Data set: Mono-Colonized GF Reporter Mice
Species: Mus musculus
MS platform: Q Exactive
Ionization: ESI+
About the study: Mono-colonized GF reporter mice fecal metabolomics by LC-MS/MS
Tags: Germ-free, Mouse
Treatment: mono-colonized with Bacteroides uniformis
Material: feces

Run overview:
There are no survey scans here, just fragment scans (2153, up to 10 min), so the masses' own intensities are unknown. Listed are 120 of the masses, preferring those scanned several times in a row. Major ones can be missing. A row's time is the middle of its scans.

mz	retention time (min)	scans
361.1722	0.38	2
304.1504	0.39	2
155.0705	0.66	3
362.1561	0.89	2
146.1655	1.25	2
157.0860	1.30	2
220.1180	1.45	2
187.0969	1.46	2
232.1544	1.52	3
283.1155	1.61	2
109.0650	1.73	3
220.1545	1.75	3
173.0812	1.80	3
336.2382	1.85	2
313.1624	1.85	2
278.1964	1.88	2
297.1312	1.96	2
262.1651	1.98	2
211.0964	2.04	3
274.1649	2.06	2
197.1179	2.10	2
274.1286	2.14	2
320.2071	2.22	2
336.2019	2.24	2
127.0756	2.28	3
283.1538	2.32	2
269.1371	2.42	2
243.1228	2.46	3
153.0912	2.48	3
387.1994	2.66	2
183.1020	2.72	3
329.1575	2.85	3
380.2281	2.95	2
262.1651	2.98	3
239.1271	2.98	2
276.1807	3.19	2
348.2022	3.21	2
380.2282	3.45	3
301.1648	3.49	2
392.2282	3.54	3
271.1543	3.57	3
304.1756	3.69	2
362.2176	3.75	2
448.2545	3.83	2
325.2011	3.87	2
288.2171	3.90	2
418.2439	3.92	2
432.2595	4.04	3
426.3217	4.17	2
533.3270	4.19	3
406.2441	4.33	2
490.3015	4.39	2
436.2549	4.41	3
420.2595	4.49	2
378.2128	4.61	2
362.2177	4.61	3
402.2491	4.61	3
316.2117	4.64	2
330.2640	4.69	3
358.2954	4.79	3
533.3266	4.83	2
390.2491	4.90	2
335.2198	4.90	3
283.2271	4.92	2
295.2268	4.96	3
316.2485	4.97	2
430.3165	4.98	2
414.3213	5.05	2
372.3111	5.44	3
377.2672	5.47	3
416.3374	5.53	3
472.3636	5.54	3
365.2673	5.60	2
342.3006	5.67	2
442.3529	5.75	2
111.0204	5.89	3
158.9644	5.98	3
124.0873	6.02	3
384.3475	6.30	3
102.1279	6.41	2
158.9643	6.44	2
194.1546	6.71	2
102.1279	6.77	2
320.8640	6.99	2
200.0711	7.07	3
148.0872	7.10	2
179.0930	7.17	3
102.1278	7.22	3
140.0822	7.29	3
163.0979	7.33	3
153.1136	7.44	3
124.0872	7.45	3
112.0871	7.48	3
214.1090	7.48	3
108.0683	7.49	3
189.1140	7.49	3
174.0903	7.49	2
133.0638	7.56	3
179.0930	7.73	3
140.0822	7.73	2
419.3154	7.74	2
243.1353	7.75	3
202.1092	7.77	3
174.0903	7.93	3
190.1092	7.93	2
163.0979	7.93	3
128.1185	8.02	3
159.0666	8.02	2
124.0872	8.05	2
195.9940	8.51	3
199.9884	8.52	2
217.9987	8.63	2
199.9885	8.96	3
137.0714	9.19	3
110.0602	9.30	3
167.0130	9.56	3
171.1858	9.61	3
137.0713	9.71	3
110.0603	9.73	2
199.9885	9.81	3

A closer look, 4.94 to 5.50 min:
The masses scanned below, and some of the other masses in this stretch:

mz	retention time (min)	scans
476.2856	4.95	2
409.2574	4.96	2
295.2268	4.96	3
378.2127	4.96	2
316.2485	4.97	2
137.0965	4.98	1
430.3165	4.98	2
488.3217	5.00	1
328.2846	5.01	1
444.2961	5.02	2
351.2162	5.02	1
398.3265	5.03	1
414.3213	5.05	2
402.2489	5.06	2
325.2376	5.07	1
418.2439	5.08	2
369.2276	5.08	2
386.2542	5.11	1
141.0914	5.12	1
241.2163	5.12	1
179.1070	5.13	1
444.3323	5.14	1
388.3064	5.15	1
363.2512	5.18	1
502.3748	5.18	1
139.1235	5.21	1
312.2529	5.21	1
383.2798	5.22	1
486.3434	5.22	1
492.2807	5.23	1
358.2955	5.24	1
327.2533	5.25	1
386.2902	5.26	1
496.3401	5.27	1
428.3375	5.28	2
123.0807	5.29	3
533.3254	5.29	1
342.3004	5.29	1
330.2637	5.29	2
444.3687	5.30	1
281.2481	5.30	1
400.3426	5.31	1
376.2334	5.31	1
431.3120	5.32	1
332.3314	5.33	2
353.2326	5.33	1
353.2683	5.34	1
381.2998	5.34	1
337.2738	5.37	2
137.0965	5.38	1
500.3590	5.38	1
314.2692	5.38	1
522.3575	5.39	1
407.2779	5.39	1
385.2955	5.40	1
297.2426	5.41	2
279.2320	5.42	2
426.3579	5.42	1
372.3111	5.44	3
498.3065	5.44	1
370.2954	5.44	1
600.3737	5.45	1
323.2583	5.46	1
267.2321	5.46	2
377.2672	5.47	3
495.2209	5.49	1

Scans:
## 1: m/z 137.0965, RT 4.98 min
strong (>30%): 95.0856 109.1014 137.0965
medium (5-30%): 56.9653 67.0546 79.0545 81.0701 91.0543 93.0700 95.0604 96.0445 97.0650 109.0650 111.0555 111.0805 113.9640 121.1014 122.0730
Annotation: Ion formula C9H13O+; adduct and structure open.

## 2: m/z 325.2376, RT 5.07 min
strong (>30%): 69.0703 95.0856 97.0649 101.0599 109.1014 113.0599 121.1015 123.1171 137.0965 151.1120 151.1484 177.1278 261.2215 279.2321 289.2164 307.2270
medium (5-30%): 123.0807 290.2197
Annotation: Ion formula C19H33O4+; adduct and structure open.

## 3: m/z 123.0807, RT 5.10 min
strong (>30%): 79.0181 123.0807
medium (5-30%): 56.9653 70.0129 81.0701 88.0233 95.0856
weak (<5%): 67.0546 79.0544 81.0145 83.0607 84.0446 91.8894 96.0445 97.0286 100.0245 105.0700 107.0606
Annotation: C8H11O+; most likely C8H10O as [M+H]+. No structure assigned.

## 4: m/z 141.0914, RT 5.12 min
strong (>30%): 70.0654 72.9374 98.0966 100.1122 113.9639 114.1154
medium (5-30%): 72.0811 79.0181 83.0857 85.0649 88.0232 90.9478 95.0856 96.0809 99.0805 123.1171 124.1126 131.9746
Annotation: Losses from the precursor: C2H2O to 99.0805, CH2O2 to 95.0856. By mass alone: 99.0805 C6H11O+, 95.0856 C7H11+, 83.0857 C6H11+, 72.0811 C4H10N+, 70.0654 C4H8N+. Formula: undetermined. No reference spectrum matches.

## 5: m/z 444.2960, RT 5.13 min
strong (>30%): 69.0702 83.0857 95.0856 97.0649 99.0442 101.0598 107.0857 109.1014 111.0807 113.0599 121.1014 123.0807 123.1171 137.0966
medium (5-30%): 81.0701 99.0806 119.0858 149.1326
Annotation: Ion formula probably C23H42NO7+.

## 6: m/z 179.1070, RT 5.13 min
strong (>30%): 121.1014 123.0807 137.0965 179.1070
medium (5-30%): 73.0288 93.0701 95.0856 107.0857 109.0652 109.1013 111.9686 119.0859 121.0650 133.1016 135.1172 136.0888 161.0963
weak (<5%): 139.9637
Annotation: Ion formula C11H15O2+; adduct and structure open.

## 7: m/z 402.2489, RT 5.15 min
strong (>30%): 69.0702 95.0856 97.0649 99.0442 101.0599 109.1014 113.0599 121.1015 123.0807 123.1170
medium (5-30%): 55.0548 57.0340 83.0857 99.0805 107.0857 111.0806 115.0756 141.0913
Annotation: Fragments: 123.1170 C9H15+, 109.1014 C8H13+, 101.0599 C5H9O2+, 99.0442 C5H7O2+, 97.0649 C6H9O+, 95.0856 C7H11+. Ion formula probably C20H36NO7+.

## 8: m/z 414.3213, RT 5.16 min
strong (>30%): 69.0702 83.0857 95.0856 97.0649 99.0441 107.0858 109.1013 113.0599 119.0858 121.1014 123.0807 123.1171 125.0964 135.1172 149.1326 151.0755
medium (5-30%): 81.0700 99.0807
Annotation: Fragment formulas: 123.1171 C9H15+, 119.0858 C9H11+, 109.1013 C8H13+, 97.0649 C6H9O+. Ion formula C23H44NO5+; adduct and structure open.

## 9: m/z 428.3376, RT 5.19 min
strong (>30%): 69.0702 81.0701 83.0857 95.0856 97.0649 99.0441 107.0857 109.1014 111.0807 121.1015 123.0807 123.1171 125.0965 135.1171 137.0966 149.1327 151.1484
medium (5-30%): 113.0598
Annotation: Ion formula C24H46NO5+; adduct and structure open.

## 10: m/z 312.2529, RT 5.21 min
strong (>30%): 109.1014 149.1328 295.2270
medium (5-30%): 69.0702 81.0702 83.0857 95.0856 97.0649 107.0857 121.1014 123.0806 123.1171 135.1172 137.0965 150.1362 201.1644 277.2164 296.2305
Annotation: Losses from the precursor: NH3 to 295.2270, H2O + NH3 to 277.2164. C18H34NO3+; most likely C18H30O3 as [M+NH4]+. No structure assigned.

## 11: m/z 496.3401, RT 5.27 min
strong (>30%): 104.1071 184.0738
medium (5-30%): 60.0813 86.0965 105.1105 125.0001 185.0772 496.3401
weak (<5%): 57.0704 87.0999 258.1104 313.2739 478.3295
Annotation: [M+H]+ of LPC 16:0, C24H50NO7P (rule-based lipid annotation).

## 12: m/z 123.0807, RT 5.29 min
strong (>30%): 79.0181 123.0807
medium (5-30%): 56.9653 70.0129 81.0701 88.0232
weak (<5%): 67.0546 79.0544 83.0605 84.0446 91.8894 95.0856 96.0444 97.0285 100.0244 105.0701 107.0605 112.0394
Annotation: C8H11O+; most likely C8H10O as [M+H]+. No structure assigned.

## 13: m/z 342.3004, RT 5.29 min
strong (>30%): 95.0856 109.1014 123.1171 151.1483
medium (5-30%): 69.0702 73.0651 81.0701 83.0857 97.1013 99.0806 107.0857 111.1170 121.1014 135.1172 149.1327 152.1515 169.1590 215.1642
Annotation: Peaks explained: 215.1642 C12H23O3+, 151.1483 C11H19+, 123.1171 C9H15+, 109.1014 C8H13+, 95.0856 C7H11+, 69.0702 C5H9+. C20H40NO3+; most likely C20H36O3 as [M+NH4]+. No structure assigned.

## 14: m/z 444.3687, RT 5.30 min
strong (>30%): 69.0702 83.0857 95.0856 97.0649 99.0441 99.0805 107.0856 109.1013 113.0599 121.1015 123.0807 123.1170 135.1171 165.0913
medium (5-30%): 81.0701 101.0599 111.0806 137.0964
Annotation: Fragments: 165.0913 C10H13O2+, 109.1013 C8H13+. Ion formula C25H50NO5+; adduct and structure open.

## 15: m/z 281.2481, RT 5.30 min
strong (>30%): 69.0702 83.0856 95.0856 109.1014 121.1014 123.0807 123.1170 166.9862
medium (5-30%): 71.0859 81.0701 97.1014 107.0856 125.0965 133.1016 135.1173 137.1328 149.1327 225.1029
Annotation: Ion formula C18H33O2+; adduct and structure open.

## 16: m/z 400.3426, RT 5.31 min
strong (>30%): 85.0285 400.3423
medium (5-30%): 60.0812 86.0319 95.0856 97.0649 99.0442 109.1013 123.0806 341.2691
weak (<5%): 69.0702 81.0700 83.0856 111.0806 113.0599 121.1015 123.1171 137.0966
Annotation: Fragment formulas: 109.1013 C8H13+, 99.0442 C5H7O2+, 97.0649 C6H9O+, 95.0856 C7H11+, 85.0285 C4H5O2+, 60.0812 C3H10N+. Fragments are those of a acylcarnitine. Mass fits CAR 16:0, C23H45NO4, as [M+H]+.

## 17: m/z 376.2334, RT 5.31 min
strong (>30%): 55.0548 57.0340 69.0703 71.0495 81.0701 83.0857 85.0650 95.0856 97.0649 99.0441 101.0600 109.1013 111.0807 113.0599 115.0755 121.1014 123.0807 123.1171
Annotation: Ion formula C18H34NO7+; adduct and structure open.

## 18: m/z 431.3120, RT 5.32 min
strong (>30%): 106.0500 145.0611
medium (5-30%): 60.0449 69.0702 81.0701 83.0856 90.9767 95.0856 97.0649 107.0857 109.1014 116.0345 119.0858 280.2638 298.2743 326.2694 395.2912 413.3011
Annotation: C22H43N2O6+; most likely C22H42N2O6 as [M+H]+. No structure assigned. Class: Carboxylic acids and derivatives.

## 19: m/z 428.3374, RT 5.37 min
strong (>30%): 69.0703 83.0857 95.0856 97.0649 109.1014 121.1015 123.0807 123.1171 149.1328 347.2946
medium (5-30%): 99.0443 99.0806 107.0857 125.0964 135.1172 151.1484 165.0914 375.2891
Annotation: Ion formula C24H46NO5+; adduct and structure open.

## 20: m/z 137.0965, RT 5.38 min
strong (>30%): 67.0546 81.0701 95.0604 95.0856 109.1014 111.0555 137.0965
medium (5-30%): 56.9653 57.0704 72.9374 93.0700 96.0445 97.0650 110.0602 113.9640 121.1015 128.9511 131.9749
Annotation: Ion formula C9H13O+; adduct and structure open.

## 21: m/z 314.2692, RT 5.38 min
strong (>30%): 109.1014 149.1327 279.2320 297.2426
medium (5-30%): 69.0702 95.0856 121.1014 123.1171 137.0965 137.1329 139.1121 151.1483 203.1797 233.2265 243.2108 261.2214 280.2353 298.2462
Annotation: Ion formula C18H36NO3+; adduct and structure open.

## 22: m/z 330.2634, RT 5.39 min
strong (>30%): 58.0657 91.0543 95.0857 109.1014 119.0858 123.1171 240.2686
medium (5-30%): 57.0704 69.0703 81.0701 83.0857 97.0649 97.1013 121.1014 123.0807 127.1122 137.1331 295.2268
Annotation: Ion formula C18H36NO4+; adduct and structure open.

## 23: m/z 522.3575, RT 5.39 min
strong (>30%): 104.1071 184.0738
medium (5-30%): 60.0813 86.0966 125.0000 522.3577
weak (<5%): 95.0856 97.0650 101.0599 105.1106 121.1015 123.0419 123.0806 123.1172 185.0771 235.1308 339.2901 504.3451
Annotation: Level 3: LPC 18:1 | C26H52NO7P | [M+H]+. The chain is known only by its carbons and double bonds.

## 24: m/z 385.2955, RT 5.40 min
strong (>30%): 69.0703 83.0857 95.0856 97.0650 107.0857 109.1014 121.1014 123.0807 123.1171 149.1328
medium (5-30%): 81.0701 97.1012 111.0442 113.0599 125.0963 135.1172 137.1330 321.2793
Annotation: C22H41O5+; most likely C22H40O5 as [M+H]+. No structure assigned.

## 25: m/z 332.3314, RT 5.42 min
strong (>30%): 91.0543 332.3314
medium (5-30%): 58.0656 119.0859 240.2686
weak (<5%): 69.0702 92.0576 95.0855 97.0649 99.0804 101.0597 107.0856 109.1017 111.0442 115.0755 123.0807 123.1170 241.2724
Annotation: Fragment formulas: 240.2686 C16H34N+, 91.0543 C7H7+. [M]+ of C23H42N: Benzyl-dimethyl-tetradecylammonium, CCCCCCCCCCCCCC[N+](C)(C)Cc1ccccc1, or an isomer much like it. Class: Benzene and substituted derivatives.

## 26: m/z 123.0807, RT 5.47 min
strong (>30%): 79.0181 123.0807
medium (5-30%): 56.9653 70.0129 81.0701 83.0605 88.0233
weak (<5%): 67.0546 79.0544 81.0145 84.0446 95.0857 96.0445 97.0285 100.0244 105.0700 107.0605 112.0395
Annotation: C8H11O+; most likely C8H10O as [M+H]+. No structure assigned.

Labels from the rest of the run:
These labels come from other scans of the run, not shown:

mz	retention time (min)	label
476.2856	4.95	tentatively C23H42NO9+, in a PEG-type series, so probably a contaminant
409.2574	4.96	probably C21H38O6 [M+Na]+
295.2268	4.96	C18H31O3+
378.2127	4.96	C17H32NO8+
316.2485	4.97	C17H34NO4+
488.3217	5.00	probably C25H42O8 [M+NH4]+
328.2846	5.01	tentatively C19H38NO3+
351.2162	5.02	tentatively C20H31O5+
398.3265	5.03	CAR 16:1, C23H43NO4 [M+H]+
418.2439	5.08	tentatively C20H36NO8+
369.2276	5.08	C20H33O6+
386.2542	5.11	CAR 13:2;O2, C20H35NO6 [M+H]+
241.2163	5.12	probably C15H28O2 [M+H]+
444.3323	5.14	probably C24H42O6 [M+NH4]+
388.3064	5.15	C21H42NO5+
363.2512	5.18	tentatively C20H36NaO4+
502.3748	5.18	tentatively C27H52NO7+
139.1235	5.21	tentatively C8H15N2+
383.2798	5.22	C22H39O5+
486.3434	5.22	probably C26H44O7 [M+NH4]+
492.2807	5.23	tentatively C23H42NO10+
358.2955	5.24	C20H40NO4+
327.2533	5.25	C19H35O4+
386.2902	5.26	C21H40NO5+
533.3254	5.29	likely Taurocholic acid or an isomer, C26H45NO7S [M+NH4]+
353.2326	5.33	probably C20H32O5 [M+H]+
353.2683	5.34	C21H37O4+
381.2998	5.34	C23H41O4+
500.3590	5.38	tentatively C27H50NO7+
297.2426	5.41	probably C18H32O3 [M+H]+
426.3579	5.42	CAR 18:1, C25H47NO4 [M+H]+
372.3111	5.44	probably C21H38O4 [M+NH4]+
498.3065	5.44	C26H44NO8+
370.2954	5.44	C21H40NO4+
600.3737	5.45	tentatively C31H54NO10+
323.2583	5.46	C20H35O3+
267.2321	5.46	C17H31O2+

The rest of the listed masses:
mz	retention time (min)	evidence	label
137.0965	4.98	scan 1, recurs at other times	C9H13O+ (perhaps background, or a peak's tail)
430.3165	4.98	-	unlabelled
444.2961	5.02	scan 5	tentatively C23H42NO7+
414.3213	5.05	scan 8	C23H44NO5+
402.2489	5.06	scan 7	tentatively C20H36NO7+
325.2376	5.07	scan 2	C19H33O4+
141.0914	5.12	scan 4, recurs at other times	unlabelled (perhaps background, or a peak's tail)
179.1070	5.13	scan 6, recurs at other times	C11H15O2+ (perhaps background, or a peak's tail)
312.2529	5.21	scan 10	probably C18H30O3 [M+NH4]+
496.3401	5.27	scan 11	LPC 16:0, C24H50NO7P [M+H]+
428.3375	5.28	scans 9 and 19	C24H46NO5+
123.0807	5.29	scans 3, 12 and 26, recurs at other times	probably C8H10O [M+H]+ (perhaps background, or a peak's tail)
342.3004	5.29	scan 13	probably C20H36O3 [M+NH4]+
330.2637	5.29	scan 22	C18H36NO4+
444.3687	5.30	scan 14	C25H50NO5+
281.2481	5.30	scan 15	C18H33O2+
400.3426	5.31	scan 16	CAR 16:0, C23H45NO4 [M+H]+
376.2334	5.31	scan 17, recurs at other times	C18H34NO7+ (perhaps background, or a peak's tail)
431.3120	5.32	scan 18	probably C22H42N2O6 [M+H]+
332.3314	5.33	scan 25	Benzyl-dimethyl-tetradecylammonium or an isomer, C23H42N [M]+, usually a lab contaminant
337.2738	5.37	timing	probably [M+H-H2O]+ of the molecule that gives 372.3111 (C21H38O4)
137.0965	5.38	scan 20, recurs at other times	C9H13O+ (perhaps background, or a peak's tail)
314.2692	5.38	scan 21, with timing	probably [M+NH4]+ of the molecule that gives 297.2426 (C18H32O3)
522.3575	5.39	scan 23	LPC 18:1, C26H52NO7P [M+H]+
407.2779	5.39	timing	probably [M+Na]+ of the molecule that gives 385.2955 (C22H40O5)
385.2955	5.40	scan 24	probably C22H40O5 [M+H]+
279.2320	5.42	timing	probably [M+H-H2O]+ of the molecule that gives 297.2426 (C18H32O3)
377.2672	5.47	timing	probably [M+Na]+ of the molecule that gives 372.3111 (C21H38O4)
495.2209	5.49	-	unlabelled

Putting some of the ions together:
- At 5.40 min, 2 masses probably come from one molecule, C22H40O5: 385.2955 [M+H]+ and 407.2779 [M+Na]+.
- At 5.41 min, 3 masses probably come from one molecule, C18H32O3: 297.2426 [M+H]+, 314.2692 [M+NH4]+ and 279.2320 [M+H-H2O]+.
- At 5.44 min, 3 masses probably come from one molecule, C21H38O4: 372.3111 [M+NH4]+, 377.2672 [M+Na]+ and 337.2738 [M+H-H2O]+.